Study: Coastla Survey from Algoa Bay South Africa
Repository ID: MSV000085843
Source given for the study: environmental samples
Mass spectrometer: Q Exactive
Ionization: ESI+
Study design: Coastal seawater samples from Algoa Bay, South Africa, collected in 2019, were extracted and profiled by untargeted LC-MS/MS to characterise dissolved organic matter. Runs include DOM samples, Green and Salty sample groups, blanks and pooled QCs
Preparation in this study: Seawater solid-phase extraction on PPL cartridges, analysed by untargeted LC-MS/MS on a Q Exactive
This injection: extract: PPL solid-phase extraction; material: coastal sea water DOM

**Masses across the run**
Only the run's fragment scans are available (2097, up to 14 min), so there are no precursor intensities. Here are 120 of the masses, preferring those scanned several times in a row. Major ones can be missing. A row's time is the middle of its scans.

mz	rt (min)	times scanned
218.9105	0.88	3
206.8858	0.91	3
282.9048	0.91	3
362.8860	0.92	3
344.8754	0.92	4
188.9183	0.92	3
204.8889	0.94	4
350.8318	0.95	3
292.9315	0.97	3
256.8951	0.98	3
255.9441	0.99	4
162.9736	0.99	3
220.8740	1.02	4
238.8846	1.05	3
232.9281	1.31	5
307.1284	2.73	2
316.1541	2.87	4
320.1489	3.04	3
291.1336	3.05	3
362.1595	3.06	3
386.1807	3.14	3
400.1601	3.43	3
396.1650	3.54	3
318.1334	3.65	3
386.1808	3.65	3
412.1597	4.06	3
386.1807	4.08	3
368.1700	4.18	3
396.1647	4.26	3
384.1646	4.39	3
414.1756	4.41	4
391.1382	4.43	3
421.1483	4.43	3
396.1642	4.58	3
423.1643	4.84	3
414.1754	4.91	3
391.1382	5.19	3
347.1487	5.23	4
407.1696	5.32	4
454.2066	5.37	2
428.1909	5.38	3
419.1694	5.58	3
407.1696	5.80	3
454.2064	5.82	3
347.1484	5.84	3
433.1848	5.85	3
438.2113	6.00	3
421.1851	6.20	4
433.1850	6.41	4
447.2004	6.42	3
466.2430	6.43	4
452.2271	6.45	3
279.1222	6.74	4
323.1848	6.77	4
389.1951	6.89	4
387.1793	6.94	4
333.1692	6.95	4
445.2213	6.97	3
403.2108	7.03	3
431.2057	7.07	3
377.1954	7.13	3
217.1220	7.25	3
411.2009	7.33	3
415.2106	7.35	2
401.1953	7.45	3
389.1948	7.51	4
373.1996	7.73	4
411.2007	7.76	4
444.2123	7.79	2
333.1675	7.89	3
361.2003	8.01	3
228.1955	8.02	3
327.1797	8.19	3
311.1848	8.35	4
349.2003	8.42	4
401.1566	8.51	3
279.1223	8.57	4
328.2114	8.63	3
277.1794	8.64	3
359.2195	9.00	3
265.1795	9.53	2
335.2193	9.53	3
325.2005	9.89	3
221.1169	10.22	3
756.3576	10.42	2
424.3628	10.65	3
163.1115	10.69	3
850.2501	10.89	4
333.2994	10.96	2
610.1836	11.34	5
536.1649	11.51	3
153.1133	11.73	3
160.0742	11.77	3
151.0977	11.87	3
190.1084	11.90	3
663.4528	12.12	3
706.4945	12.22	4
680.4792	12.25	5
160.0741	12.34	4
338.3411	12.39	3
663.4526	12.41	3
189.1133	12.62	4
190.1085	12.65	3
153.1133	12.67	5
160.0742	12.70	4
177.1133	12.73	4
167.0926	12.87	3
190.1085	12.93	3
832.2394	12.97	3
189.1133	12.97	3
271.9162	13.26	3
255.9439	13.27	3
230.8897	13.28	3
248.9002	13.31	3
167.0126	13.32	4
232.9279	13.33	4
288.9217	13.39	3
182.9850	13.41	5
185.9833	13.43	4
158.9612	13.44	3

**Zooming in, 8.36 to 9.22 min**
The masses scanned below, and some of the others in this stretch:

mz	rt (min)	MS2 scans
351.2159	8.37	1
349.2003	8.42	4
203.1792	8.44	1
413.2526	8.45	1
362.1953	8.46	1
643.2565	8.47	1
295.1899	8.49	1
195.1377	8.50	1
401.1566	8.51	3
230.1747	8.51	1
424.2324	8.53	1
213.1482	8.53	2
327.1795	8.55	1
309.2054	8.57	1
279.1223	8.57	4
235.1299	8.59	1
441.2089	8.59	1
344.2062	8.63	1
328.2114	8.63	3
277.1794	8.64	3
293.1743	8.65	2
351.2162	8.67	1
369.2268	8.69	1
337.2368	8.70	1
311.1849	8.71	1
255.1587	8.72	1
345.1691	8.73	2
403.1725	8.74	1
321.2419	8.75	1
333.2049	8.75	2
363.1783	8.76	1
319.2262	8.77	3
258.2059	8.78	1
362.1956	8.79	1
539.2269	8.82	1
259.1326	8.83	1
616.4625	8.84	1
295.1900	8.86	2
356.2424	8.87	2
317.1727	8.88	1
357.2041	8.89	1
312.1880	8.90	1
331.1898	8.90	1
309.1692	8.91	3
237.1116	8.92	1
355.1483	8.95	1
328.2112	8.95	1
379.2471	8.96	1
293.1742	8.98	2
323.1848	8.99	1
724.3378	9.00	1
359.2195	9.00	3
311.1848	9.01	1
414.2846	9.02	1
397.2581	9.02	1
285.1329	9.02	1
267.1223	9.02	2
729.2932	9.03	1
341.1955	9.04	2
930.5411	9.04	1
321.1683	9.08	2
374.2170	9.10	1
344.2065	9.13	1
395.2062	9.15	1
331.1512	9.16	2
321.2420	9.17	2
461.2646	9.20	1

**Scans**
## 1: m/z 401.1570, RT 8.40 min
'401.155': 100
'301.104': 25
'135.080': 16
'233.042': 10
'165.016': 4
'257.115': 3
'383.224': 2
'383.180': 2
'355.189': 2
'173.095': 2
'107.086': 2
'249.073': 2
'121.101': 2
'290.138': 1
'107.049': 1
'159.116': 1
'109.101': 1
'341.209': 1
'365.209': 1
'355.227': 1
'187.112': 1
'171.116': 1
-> Small ions: 121.101 C9H13+, 109.101 C8H13+, 107.086 C8H11+, 107.049 C7H7O+.

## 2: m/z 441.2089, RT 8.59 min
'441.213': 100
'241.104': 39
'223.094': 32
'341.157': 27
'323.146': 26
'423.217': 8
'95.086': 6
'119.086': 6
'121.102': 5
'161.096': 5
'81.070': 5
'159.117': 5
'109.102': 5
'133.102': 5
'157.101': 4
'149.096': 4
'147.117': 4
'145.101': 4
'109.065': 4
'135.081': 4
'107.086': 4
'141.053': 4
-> Small ions: 159.117 C12H15+, 157.101 C12H13+, 149.096 C10H13O+, 147.117 C11H15+, 145.101 C11H13+, 121.102 C9H13+, 119.086 C9H11+, 109.102 C8H13+, 109.065 C7H9O+, 107.086 C8H11+, 95.086 C7H11+, 81.070 C6H9+. Ranked ion formulas (unconfirmed): C20H34NaO9+ 0.29.

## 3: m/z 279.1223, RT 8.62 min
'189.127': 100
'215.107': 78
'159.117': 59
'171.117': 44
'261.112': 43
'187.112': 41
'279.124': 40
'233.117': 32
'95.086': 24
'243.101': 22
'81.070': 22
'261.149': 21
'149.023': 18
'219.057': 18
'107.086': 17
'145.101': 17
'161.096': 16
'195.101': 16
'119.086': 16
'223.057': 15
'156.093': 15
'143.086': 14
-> C15H19O5+; most likely C15H18O5 as [M+H]+. No structure assigned. Estimated probability 0.94.
Annotated peaks: 81.070: C6H9+ (C9H10O5 lost) | 95.086: C7H11+ (C8H8O5 lost) | 107.086: C8H11+ (C7H8O5 lost) | 119.086: C9H11+ (C6H8O5 lost) | 143.086: C11H11+ (C4H8O5 lost) | 145.101: C11H13+ (C4H6O5 lost) | 149.023: C8H5O3+ (C7H14O2 lost) | 156.093: C12H12+• | 159.117: C12H15+ (C3H4O5 lost) | 171.117: C13H15+ (C2H4O5 lost) | 187.112: C13H15O+ (C2H4O4 lost) | 189.127: C13H17O+ (C2H2O4 lost) | 195.101: C11H15O3+ (C4H4O2 lost) | 215.107: C14H15O2+ (CH2O2 + H2O lost) | 233.117: C14H17O3+ (CH2O2 lost) | 243.101: C15H15O3+ (2 H2O lost) | 261.112: C15H17O4+ (H2O lost) | 279.124: C15H19O5+ precursor

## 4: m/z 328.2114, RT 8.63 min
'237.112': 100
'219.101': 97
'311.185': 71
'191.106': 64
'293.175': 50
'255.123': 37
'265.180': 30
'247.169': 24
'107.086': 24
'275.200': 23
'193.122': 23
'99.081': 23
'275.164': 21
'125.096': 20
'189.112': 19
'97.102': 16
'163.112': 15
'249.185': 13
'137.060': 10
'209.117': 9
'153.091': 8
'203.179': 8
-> C17H30NO5+; most likely C17H26O5 as [M+NH4]+. No structure assigned. Estimated probability 0.97.
Annotated peaks: 97.102: C7H13+ | 99.081: C6H11O+ | 107.086: C8H11+ | 125.096: C8H13O+ | 137.060: C8H9O2+ (C9H21NO3 lost) | 153.091: C9H13O2+ (C8H17NO3 lost) | 163.112: C11H15O+ (C6H15NO4 lost) | 189.112: C9H17O4+ (C8H13NO lost) | 193.122: C12H17O2+ (C5H13NO3 lost) | 203.179: C15H23+ (C2H7NO5 lost) | 209.117: C12H17O3+ (C5H13NO2 lost) | 247.169: C16H23O2+ | 249.185: C16H25O2+ (CH5NO3 lost) | 255.123: C13H19O5+ (C4H11N lost) | 265.180: C16H25O3+ (CH5NO2 lost) | 275.164: C17H23O3+ (2 H2O + NH3 lost) | 293.175: C17H25O4+ (H2O + NH3 lost) | 311.185: C17H27O5+ (NH3 lost)

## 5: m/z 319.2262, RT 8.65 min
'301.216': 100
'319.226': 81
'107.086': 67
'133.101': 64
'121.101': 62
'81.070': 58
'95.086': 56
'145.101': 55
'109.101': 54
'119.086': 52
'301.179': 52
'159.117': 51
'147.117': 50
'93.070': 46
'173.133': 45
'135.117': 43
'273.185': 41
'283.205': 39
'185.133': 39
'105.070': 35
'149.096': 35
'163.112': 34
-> Ion formula C20H31O3+; adduct and structure open. Estimated probability 1.00.
Annotated peaks: 81.070: C6H9+ | 93.070: C7H9+ | 95.086: C7H11+ | 105.070: C8H9+ | 107.086: C8H11+ | 109.101: C8H13+ | 119.086: C9H11+ | 121.101: C9H13+ (C11H18O3 lost) | 135.117: C10H15+ (C10H16O3 lost) | 145.101: C11H13+ (C9H18O3 lost) | 147.117: C11H15+ (C9H16O3 lost) | 149.096: C10H13O+ (C10H18O2 lost) | 159.117: C12H15+ (C8H16O3 lost) | 163.112: C11H15O+ (C9H16O2 lost) | 173.133: C13H17+ (C7H14O3 lost) | 185.133: C14H17+ (C6H14O3 lost) | 273.185: C18H25O2+ (C2H6O lost) | 283.205: C20H27O+ (2 H2O lost) | 301.216: C20H29O2+ (H2O lost) | 319.226: C20H31O3+ precursor

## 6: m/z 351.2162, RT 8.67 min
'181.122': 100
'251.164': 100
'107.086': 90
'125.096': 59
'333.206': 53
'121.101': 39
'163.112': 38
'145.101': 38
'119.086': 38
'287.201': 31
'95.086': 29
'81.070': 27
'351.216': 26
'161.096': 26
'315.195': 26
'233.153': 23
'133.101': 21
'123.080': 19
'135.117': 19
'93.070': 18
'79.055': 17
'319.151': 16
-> C20H31O5+; most likely C20H30O5 as [M+H]+. No structure assigned. Estimated probability 0.83.
Annotated peaks: 79.055: C6H7+ | 81.070: C6H9+ | 93.070: C7H9+ | 95.086: C7H11+ | 107.086: C8H11+ | 119.086: C9H11+ | 121.101: C9H13+ | 123.080: C8H11O+ | 125.096: C8H13O+ | 135.117: C10H15+ | 145.101: C11H13+ | 163.112: C11H15O+ (C9H16O4 lost) | 181.122: C11H17O2+ (C9H14O3 lost) | 233.153: C15H21O2+ (C5H10O3 lost) | 251.164: C15H23O3+ (C5H8O2 lost) | 287.201: C19H27O2+ (CH2O2 + H2O lost) | 315.195: C20H27O3+ (2 H2O lost) | 333.206: C20H29O4+ (H2O lost) | 351.216: C20H31O5+ precursor

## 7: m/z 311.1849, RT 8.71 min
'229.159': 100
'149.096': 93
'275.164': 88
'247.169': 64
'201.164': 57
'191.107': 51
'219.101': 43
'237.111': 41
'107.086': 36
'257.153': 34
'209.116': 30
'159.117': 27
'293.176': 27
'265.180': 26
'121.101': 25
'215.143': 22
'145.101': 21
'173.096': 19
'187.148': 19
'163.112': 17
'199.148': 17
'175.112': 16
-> Appears at about the same time as scan 4, and the two masses fit one molecule, C17H26O5, as [M+NH4]+ there and [M+H]+ here. That would make the ion C17H27O5+.
Annotated peaks: 107.086: C8H11+ | 121.101: C9H13+ (C8H14O5 lost) | 145.101: C11H13+ (C6H14O5 lost) | 149.096: C10H13O+ (C7H14O4 lost) | 159.117: C12H15+ (C5H12O5 lost) | 163.112: C11H15O+ (C6H12O4 lost) | 175.112: C12H15O+ (C5H12O4 lost) | 187.148: C14H19+ (C3H8O5 lost) | 191.107: C12H15O2+ (C5H12O3 lost) | 199.148: C15H19+ | 201.164: C15H21+ (C2H6O5 lost) | 215.143: C15H19O+ | 229.159: C16H21O+ | 247.169: C16H23O2+ (CH2O2 + H2O lost) | 265.180: C16H25O3+ (CH2O2 lost) | 275.164: C17H23O3+ (2 H2O lost) | 293.176: C17H25O4+ (H2O lost)

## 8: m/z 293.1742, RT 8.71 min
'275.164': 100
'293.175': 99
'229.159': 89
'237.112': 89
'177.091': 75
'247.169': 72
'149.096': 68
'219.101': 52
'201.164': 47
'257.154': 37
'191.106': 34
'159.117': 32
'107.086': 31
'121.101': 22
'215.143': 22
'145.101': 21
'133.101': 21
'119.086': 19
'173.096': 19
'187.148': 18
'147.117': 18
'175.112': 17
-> Ion formula C17H25O4+; adduct and structure open. Estimated probability 1.00.
Annotated peaks: 107.086: C8H11+ (C9H14O4 lost) | 119.086: C9H11+ (C8H14O4 lost) | 121.101: C9H13+ (C8H12O4 lost) | 145.101: C11H13+ (C6H12O4 lost) | 147.117: C11H15+ (C6H10O4 lost) | 149.096: C10H13O+ (C7H12O3 lost) | 159.117: C12H15+ (C5H10O4 lost) | 173.096: C12H13O+ (C5H12O3 lost) | 175.112: C12H15O+ (C5H10O3 lost) | 177.091: C11H13O2+ (C6H12O2 lost) | 187.148: C14H19+ (C3H6O4 lost) | 191.106: C12H15O2+ (C5H10O2 lost) | 201.164: C15H21+ (C2H4O4 lost) | 215.143: C15H19O+ (C2H6O3 lost) | 219.101: C13H15O3+ (C4H10O lost) | 229.159: C16H21O+ (CH2O2 + H2O lost) | 237.112: C13H17O4+ (C4H8 lost) | 247.169: C16H23O2+ (CH2O2 lost) | 257.154: C17H21O2+ (2 H2O lost) | 275.164: C17H23O3+ (H2O lost) | 293.175: C17H25O4+ precursor

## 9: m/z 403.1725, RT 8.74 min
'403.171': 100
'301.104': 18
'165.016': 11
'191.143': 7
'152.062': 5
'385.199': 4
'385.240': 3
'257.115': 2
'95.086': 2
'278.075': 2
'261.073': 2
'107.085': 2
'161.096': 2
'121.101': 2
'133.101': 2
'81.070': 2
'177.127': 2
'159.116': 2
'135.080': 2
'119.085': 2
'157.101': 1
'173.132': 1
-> Losses from the precursor: C6H10O4 to 257.115. Small ions: 173.132 C13H17+, 121.101 C9H13+, 119.085 C9H11+, 107.085 C8H11+, 95.086 C7H11+, 81.070 C6H9+. Ranked ion formulas (unconfirmed): C20H28NaO7+ 0.30.

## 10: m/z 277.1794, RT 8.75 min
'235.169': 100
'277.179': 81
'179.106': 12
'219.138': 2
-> Ion formula C17H25O3+; adduct and structure open. Estimated probability 0.99.
Annotated peaks: 179.106: C11H15O2+ (C6H10O lost) | 235.169: C15H23O2+ (C2H2O lost) | 277.179: C17H25O3+ precursor

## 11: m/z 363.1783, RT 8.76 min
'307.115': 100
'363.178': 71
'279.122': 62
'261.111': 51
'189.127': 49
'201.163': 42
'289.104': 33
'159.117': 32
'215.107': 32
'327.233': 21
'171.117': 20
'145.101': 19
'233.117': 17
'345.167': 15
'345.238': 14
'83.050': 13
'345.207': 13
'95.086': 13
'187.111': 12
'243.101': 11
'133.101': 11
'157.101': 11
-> Best ion formula, uncertain: C18H28NaO6+. Estimated probability 0.60.
Annotated peaks: 83.050: C5H7O+ | 95.086: C7H11+ | 145.101: C11H13+ | 157.101: C12H13+ | 159.117: C12H15+ | 171.117: C13H15+ | 189.127: C13H17O+ (C5H11NaO5 lost) | 201.163: C15H21+ (C3H7NaO6 lost) | 233.117: C14H17O3+ | 261.111: C13H18NaO4+ (C5H10O2 lost) | 279.122: C15H19O5+ | 289.104: C14H18NaO5+ (C4H10O lost) | 307.115: C14H20NaO6+ (C4H8 lost) | 345.167: C18H26NaO5+ (H2O lost) | 363.178: C18H28NaO6+ precursor

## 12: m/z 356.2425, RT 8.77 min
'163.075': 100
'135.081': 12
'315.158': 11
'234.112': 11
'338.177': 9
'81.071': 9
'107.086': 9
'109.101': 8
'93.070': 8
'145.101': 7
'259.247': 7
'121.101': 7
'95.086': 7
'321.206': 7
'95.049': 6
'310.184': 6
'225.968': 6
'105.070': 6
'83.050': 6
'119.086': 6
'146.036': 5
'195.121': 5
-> Best ion formula, uncertain: C19H34NO5+. Estimated probability 0.64.
Annotated peaks: 81.071: C6H9+ | 83.050: C5H7O+ | 93.070: C7H9+ | 95.049: C6H7O+ | 95.086: C7H11+ | 105.070: C8H9+ | 107.086: C8H11+ | 109.101: C8H13+ | 119.086: C9H11+ | 121.101: C9H13+ | 145.101: C11H13+ | 163.075: C10H11O2+ | 321.206: C19H29O4+ (H2O + NH3 lost)

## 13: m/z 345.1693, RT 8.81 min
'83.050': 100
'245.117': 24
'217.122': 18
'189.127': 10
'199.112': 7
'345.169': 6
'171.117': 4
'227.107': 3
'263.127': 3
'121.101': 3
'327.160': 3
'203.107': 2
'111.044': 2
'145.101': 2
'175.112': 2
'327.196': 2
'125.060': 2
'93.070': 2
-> Ion formula C20H25O5+; adduct and structure open. Estimated probability 1.00. Likely class: Prenol lipids.
Annotated peaks: 83.050: C5H7O+ | 171.117: C13H15+ (C7H10O5 lost) | 189.127: C13H17O+ (C7H8O4 lost) | 199.112: C14H15O+ (C6H10O4 lost) | 217.122: C14H17O2+ (C6H8O3 lost) | 245.117: C15H17O3+ (C5H8O2 lost) | 345.169: C20H25O5+ precursor

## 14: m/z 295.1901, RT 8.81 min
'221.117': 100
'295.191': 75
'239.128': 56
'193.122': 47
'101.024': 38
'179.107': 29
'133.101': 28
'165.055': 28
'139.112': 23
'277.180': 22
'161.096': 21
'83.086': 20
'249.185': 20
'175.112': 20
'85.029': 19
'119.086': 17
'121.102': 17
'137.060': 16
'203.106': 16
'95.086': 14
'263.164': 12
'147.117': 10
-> C17H27O4+; most likely C17H26O4 as [M+H]+. No structure assigned. Estimated probability 0.83.
Annotated peaks: 83.086: C6H11+ | 85.029: C4H5O2+ | 95.086: C7H11+ | 101.024: C4H5O3+ (C13H22O lost) | 119.086: C9H11+ (C8H16O4 lost) | 121.102: C9H13+ (C8H14O4 lost) | 137.060: C8H9O2+ (C9H18O2 lost) | 139.112: C9H15O+ (C8H12O3 lost) | 147.117: C11H15+ (C6H12O4 lost) | 165.055: C9H9O3+ (C8H18O lost) | 175.112: C12H15O+ (C5H12O3 lost) | 179.107: C11H15O2+ (C6H12O2 lost) | 193.122: C12H17O2+ (C5H10O2 lost) | 221.117: C13H17O3+ (C4H10O lost) | 239.128: C13H19O4+ (C4H8 lost) | 249.185: C16H25O2+ (CH2O2 lost) | 263.164: C16H23O3+ (CH4O lost) | 277.180: C17H25O3+ (H2O lost) | 295.191: C17H27O4+ precursor

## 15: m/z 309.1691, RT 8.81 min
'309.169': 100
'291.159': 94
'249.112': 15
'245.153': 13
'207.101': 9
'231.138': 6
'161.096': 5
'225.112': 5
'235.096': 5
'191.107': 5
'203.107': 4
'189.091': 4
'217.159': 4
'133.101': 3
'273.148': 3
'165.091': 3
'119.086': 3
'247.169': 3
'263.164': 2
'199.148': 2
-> C17H25O5+; most likely C17H24O5 as [M+H]+. No structure assigned. Estimated probability 0.99.
Annotated peaks: 191.107: C12H15O2+ (C5H10O3 lost) | 207.101: C12H15O3+ (C5H10O2 lost) | 225.112: C12H17O4+ (C5H8O lost) | 231.138: C15H19O2+ (C2H6O3 lost) | 235.096: C13H15O4+ (C4H10O lost) | 245.153: C16H21O2+ (CH2O2 + H2O lost) | 249.112: C14H17O4+ (C3H8O lost) | 291.159: C17H23O4+ (H2O lost) | 309.169: C17H25O5+ precursor

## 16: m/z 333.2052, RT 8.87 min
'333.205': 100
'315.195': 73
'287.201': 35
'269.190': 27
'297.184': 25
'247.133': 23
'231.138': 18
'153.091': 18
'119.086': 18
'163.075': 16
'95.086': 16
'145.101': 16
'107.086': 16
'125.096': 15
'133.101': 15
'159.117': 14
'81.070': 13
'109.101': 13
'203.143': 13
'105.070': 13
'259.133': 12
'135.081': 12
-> Ion formula C20H29O4+; adduct and structure open. Estimated probability 1.00.
Annotated peaks: 81.070: C6H9+ | 95.086: C7H11+ | 105.070: C8H9+ | 107.086: C8H11+ | 109.101: C8H13+ | 119.086: C9H11+ | 125.096: C8H13O+ | 145.101: C11H13+ (C9H16O4 lost) | 153.091: C9H13O2+ (C11H16O2 lost) | 159.117: C12H15+ (C8H14O4 lost) | 163.075: C10H11O2+ (C10H18O2 lost) | 203.143: C14H19O+ (C6H10O3 lost) | 231.138: C15H19O2+ (C5H10O2 lost) | 247.133: C15H19O3+ (C5H10O lost) | 259.133: C16H19O3+ (C4H10O lost) | 269.190: C19H25O+ (CH2O2 + H2O lost) | 287.201: C19H27O2+ (CH2O2 lost) | 315.195: C20H27O3+ (H2O lost) | 333.205: C20H29O4+ precursor

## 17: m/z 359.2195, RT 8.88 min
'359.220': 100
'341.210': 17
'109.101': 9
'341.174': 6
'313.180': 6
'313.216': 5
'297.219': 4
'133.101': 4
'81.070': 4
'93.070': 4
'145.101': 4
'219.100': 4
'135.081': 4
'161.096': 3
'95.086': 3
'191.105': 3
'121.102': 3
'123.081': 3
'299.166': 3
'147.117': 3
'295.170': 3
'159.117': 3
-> Best ion formula, uncertain: C20H32NaO4+. Estimated probability 0.70.
Annotated peaks: 81.070: C6H9+ | 93.070: C7H9+ | 95.086: C7H11+ | 109.101: C8H13+ | 121.102: C9H13+ | 123.081: C8H11O+ | 145.101: C11H13+ | 147.117: C11H15+ | 159.117: C12H15+ | 191.105: C10H16NaO2+ (C10H16O2 lost) | 219.100: C11H16NaO3+ (C9H16O lost) | 297.219: C19H30NaO+ (CH2O3 lost) | 313.216: C19H30NaO2+ (CH2O2 lost) | 341.210: C20H30NaO3+ (H2O lost) | 359.220: C20H32NaO4+ precursor

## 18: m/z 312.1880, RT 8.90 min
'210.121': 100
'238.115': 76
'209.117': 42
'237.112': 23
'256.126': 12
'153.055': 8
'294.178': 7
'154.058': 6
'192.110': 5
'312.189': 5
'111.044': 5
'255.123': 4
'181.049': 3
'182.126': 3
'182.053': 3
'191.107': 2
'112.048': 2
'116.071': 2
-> Ion formula C17H27O5+; adduct and structure open. The selected precursor is its M+1 isotope peak.

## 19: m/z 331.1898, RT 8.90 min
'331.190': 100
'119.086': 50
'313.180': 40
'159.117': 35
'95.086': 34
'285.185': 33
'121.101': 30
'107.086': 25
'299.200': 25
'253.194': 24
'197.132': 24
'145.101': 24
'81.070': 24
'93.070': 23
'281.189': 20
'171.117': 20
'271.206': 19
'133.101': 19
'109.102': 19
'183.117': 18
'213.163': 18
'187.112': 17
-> Ion formula C20H27O4+; adduct and structure open. Estimated probability 1.00.
Annotated peaks: 81.070: C6H9+ | 93.070: C7H9+ | 95.086: C7H11+ | 107.086: C8H11+ | 109.102: C8H13+ | 119.086: C9H11+ | 121.101: C9H13+ | 145.101: C11H13+ (C9H14O4 lost) | 159.117: C12H15+ (C8H12O4 lost) | 171.117: C13H15+ (C7H12O4 lost) | 183.117: C14H15+ (C6H12O4 lost) | 187.112: C13H15O+ (C7H12O3 lost) | 197.132: C15H17+ (C5H10O4 lost) | 285.185: C19H25O2+ (CH2O2 lost) | 313.180: C20H25O3+ (H2O lost) | 331.190: C20H27O4+ precursor

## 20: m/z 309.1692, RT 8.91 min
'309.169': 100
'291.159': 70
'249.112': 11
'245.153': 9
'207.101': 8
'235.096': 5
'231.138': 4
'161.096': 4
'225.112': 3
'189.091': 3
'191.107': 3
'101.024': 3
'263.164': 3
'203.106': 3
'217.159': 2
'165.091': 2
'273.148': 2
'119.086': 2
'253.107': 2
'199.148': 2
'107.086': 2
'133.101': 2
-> C17H25O5+; most likely C17H24O5 as [M+H]+. No structure assigned. Estimated probability 0.99.
Annotated peaks: 101.024: C4H5O3+ | 189.091: C12H13O2+ (C5H12O3 lost) | 191.107: C12H15O2+ (C5H10O3 lost) | 207.101: C12H15O3+ (C5H10O2 lost) | 225.112: C12H17O4+ (C5H8O lost) | 231.138: C15H19O2+ (C2H6O3 lost) | 235.096: C13H15O4+ (C4H10O lost) | 245.153: C16H21O2+ (CH2O2 + H2O lost) | 249.112: C14H17O4+ (C3H8O lost) | 291.159: C17H23O4+ (H2O lost) | 309.169: C17H25O5+ precursor

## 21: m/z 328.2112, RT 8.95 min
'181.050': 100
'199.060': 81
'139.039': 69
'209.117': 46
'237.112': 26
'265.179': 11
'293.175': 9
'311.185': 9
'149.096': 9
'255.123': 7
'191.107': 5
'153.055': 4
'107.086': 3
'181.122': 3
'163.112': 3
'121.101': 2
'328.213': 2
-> C17H30NO5+; most likely C17H26O5 as [M+NH4]+. No structure assigned. Estimated probability 0.87.
Annotated peaks: 139.039: C7H7O3+ (C10H23NO2 lost) | 149.096: C10H13O+ (C7H17NO4 lost) | 153.055: C8H9O3+ (C9H21NO2 lost) | 199.060: C9H11O5+ (C8H19N lost) | 209.117: C12H17O3+ (C5H13NO2 lost) | 255.123: C13H19O5+ (C4H11N lost) | 265.179: C16H25O3+ (CH5NO2 lost) | 293.175: C17H25O4+ (H2O + NH3 lost) | 328.213: C17H30NO5+ precursor

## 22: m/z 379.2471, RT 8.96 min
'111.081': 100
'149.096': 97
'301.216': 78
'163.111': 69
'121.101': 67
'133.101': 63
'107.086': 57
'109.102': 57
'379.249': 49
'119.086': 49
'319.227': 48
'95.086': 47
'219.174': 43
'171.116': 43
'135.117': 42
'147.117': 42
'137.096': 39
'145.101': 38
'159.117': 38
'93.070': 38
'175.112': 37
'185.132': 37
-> Tentatively CC(=O)OCC1=CC(=O)CC2C1(C)CCC(C)C2(C)CCC(C)CC(=O)O (C22H34O5, [M+H]+). Estimated probability 0.50.
Annotated peaks: 93.070: C7H9+ | 95.086: C7H11+ | 107.086: C8H11+ | 109.102: C8H13+ | 111.081: C7H11O+ | 119.086: C9H11+ | 121.101: C9H13+ | 135.117: C10H15+ | 137.096: C9H13O+ | 145.101: C11H13+ | 147.117: C11H15+ | 149.096: C10H13O+ | 159.117: C12H15+ | 163.111: C11H15O+ | 175.112: C12H15O+ | 185.132: C14H17+ (C8H18O5 lost) | 219.174: C15H23O+ (C7H12O4 lost) | 301.216: C20H29O2+ (C2H6O3 lost) | 319.227: C20H31O3+ (C2H4O2 lost) | 379.249: C22H35O5+ precursor
Candidates for C22H34O5 [M+H]+, with the chance of each: 50% CC(=O)OCC1=CC(=O)CC2C1(C)CCC(C)C2(C)CCC(C)CC(=O)O | 50% something else

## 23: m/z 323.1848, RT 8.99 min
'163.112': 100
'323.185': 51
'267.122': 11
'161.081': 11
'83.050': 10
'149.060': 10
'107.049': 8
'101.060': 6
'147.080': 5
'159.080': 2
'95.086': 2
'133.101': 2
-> Best ion formula, uncertain: C18H27O5+. Estimated probability 0.60.
Annotated peaks: 83.050: C5H7O+ | 101.060: C5H9O2+ | 107.049: C7H7O+ | 147.080: C10H11O+ (C8H16O4 lost) | 149.060: C9H9O2+ (C9H18O3 lost) | 161.081: C7H13O4+ (C11H14O lost) | 163.112: C11H15O+ (C7H12O4 lost) | 267.122: C14H19O5+ (C4H8 lost) | 323.185: C18H27O5+ precursor
Candidates for C18H26O5 [M+H]+, with the chance of each: 14% CC(C)(C)c1cc(CCC(=O)OCC2(CO)COC2)ccc1O (in silico) | 86% something else

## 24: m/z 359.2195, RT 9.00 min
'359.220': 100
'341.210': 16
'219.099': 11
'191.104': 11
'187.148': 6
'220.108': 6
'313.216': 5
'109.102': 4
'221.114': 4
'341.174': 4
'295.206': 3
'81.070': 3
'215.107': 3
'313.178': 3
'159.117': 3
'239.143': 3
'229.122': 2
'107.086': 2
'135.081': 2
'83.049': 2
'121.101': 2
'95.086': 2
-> Best ion formula, uncertain: C20H32NaO4+. Estimated probability 0.69.
Annotated peaks: 81.070: C6H9+ | 83.049: C5H7O+ | 95.086: C7H11+ | 107.086: C8H11+ | 109.102: C8H13+ | 121.101: C9H13+ | 159.117: C12H15+ | 187.148: C14H19+ (C6H13NaO4 lost) | 191.104: C10H16NaO2+ (C10H16O2 lost) | 219.099: C11H16NaO3+ (C9H16O lost) | 239.143: C17H19O+ | 313.178: C18H26NaO3+ (C2H6O lost) | 341.210: C20H30NaO3+ (H2O lost) | 359.220: C20H32NaO4+ precursor

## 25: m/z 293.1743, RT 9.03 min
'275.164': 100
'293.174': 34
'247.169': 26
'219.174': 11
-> Ion formula C17H25O4+; adduct and structure open. Estimated probability 1.00.
Annotated peaks: 219.174: C15H23O+ (C2H2O3 lost) | 247.169: C16H23O2+ (CH2O2 lost) | 275.164: C17H23O3+ (H2O lost) | 293.174: C17H25O4+ precursor

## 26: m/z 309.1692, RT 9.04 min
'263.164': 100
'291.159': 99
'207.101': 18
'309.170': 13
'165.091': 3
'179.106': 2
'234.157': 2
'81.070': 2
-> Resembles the [M+H]+ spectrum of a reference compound (CC(C(=O)O)=C1CCC2(C)CCC(O)C(C)C2C1=O, m/z 267.1591); the precursor differs by +C2H2O. Likely C17H24O5, observed as [M+H]+. The formula is firmer than the structure.
Annotated peaks: 81.070: C6H9+ | 165.091: C10H13O2+ (C7H12O3 lost) | 179.106: C11H15O2+ (C6H10O3 lost) | 263.164: C16H23O3+ (CH2O2 lost) | 291.159: C17H23O4+ (H2O lost) | 309.170: C17H25O5+ precursor

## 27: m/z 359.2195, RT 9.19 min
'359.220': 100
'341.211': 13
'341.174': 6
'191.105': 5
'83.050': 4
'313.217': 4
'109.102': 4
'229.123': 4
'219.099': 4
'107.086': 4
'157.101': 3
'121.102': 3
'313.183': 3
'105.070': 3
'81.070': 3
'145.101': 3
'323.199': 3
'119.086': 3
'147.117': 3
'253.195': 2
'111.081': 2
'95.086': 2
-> Best ion formula, uncertain: C20H32NaO4+. Estimated probability 0.69.
Annotated peaks: 81.070: C6H9+ | 83.050: C5H7O+ | 95.086: C7H11+ | 105.070: C8H9+ | 107.086: C8H11+ | 109.102: C8H13+ | 111.081: C7H11O+ | 119.086: C9H11+ | 121.102: C9H13+ | 145.101: C11H13+ | 147.117: C11H15+ | 157.101: C12H13+ | 191.105: C10H16NaO2+ (C10H16O2 lost) | 219.099: C11H16NaO3+ (C9H16O lost) | 253.195: C19H25+ | 359.220: C20H32NaO4+ precursor
Candidates for C20H32O4 [M+Na]+, with the chance of each: 21% Prostaglandin A1, CCCCCC(O)C=CC1C=CC(=O)C1CCCCCCC(=O)O | 7% PGB1, CCCCCC(O)C=CC1=C(CCCCCCC(=O)O)C(=O)CC1 | 72% something else

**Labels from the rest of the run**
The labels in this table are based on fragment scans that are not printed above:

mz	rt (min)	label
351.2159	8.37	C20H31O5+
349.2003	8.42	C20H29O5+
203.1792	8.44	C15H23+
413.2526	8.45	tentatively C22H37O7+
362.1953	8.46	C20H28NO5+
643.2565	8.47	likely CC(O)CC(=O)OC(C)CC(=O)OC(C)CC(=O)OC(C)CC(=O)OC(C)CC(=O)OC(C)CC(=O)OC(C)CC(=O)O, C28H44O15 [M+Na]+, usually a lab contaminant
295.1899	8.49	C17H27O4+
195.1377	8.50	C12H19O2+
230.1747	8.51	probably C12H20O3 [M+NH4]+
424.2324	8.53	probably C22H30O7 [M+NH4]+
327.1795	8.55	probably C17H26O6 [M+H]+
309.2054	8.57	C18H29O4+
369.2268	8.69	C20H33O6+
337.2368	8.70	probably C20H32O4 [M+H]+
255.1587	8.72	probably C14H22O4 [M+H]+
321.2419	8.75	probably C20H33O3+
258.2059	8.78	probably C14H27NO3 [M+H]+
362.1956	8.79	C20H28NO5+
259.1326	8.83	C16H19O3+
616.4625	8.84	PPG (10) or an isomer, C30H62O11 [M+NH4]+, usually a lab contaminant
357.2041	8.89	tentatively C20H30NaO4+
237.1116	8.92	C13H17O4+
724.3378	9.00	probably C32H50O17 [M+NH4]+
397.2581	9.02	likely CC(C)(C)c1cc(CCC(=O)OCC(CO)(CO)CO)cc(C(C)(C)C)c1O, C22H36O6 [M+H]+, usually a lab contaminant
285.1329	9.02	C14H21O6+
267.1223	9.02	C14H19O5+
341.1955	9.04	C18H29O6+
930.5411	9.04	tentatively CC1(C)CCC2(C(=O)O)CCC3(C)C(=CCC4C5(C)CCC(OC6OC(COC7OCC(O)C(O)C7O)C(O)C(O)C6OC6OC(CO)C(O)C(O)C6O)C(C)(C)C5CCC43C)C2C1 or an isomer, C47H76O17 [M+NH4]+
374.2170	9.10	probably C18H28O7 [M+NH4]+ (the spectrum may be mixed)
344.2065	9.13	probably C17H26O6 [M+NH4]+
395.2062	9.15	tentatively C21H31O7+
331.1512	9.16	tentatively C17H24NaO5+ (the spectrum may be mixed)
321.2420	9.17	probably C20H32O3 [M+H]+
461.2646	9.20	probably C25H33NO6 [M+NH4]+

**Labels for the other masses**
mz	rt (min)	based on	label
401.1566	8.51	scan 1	unassigned
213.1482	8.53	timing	probably [M+H]+ of the molecule that gives 230.1747 (C12H20O3)
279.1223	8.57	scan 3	probably C15H18O5 [M+H]+
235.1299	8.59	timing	probably [M+Na]+ of the molecule that gives 230.1747 (C12H20O3)
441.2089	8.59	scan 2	unassigned
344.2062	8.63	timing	probably [M+NH4]+ of the molecule that gives 327.1795 (C17H26O6)
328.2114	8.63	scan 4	probably C17H26O5 [M+NH4]+
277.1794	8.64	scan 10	C17H25O3+
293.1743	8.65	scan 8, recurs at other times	C17H25O4+ (perhaps background, or a peak's tail)
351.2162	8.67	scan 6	probably C20H30O5 [M+H]+
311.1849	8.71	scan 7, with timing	probably [M+H]+ of the molecule that gives 328.2114 (C17H26O5)
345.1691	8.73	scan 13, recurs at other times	C20H25O5+ (perhaps background, or a peak's tail)
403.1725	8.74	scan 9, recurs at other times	unassigned (perhaps background, or a peak's tail)
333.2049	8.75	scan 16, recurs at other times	C20H29O4+ (perhaps background, or a peak's tail)
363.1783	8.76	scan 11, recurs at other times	tentatively C18H28NaO6+ (perhaps background, or a peak's tail)
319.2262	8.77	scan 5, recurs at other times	C20H31O3+ (perhaps background, or a peak's tail)
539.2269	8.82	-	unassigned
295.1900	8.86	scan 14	probably C17H26O4 [M+H]+
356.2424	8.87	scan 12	tentatively C19H34NO5+
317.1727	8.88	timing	probably [M+Na]+ of the molecule that gives 295.1900 (C17H26O4)
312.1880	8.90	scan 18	perhaps an isotope peak of C17H27O5+
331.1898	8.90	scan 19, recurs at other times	C20H27O4+ (perhaps background, or a peak's tail)
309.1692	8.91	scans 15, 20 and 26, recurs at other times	probably C17H24O5 [M+H]+ (perhaps background, or a peak's tail)
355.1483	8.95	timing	probably [M+2Na-H]+ of the molecule that gives 328.2112 (C17H26O5)
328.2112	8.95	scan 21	probably C17H26O5 [M+NH4]+
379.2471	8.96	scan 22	tentatively CC(=O)OCC1=CC(=O)CC2C1(C)CCC(C)C2(C)CCC(C)CC(=O)O, C22H34O5 [M+H]+
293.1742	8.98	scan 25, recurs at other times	C17H25O4+ (perhaps background, or a peak's tail)
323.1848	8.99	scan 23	tentatively C18H27O5+
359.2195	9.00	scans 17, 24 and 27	tentatively C20H32NaO4+
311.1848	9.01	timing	probably [M+H]+ of the molecule that gives 328.2112 (C17H26O5)
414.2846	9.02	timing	probably [M+NH4]+ of the molecule that gives 397.2581 (C22H36O6), usually a lab contaminant
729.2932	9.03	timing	probably [M+Na]+ of the molecule that gives 724.3378 (C32H50O17)
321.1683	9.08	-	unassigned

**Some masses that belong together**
- At 8.51 min, 3 masses probably come from one molecule, C12H20O3: 230.1747 [M+NH4]+, 213.1482 [M+H]+ and 235.1299 [M+Na]+.
- At 8.55 min, 2 masses probably come from one molecule, C17H26O6: 327.1795 [M+H]+ and 344.2062 [M+NH4]+.
- At 8.63 min, 2 masses probably come from one molecule, C17H26O5: 328.2114 [M+NH4]+ and 311.1849 [M+H]+.
- At 8.86 min, 2 masses probably come from one molecule, C17H26O4: 295.1900 [M+H]+ and 317.1727 [M+Na]+.
- At 8.95 min, 3 masses probably come from one molecule, C17H26O5: 328.2112 [M+NH4]+, 311.1848 [M+H]+ and 355.1483 [M+2Na-H]+.
- At 9.00 min, 2 masses probably come from one molecule, C32H50O17: 724.3378 [M+NH4]+ and 729.2932 [M+Na]+.
- At 9.02 min, 2 masses probably come from one molecule, likely CC(C)(C)c1cc(CCC(=O)OCC(CO)(CO)CO)cc(C(C)(C)C)c1O (C22H36O6), usually a lab contaminant: 397.2581 [M+H]+ and 414.2846 [M+NH4]+.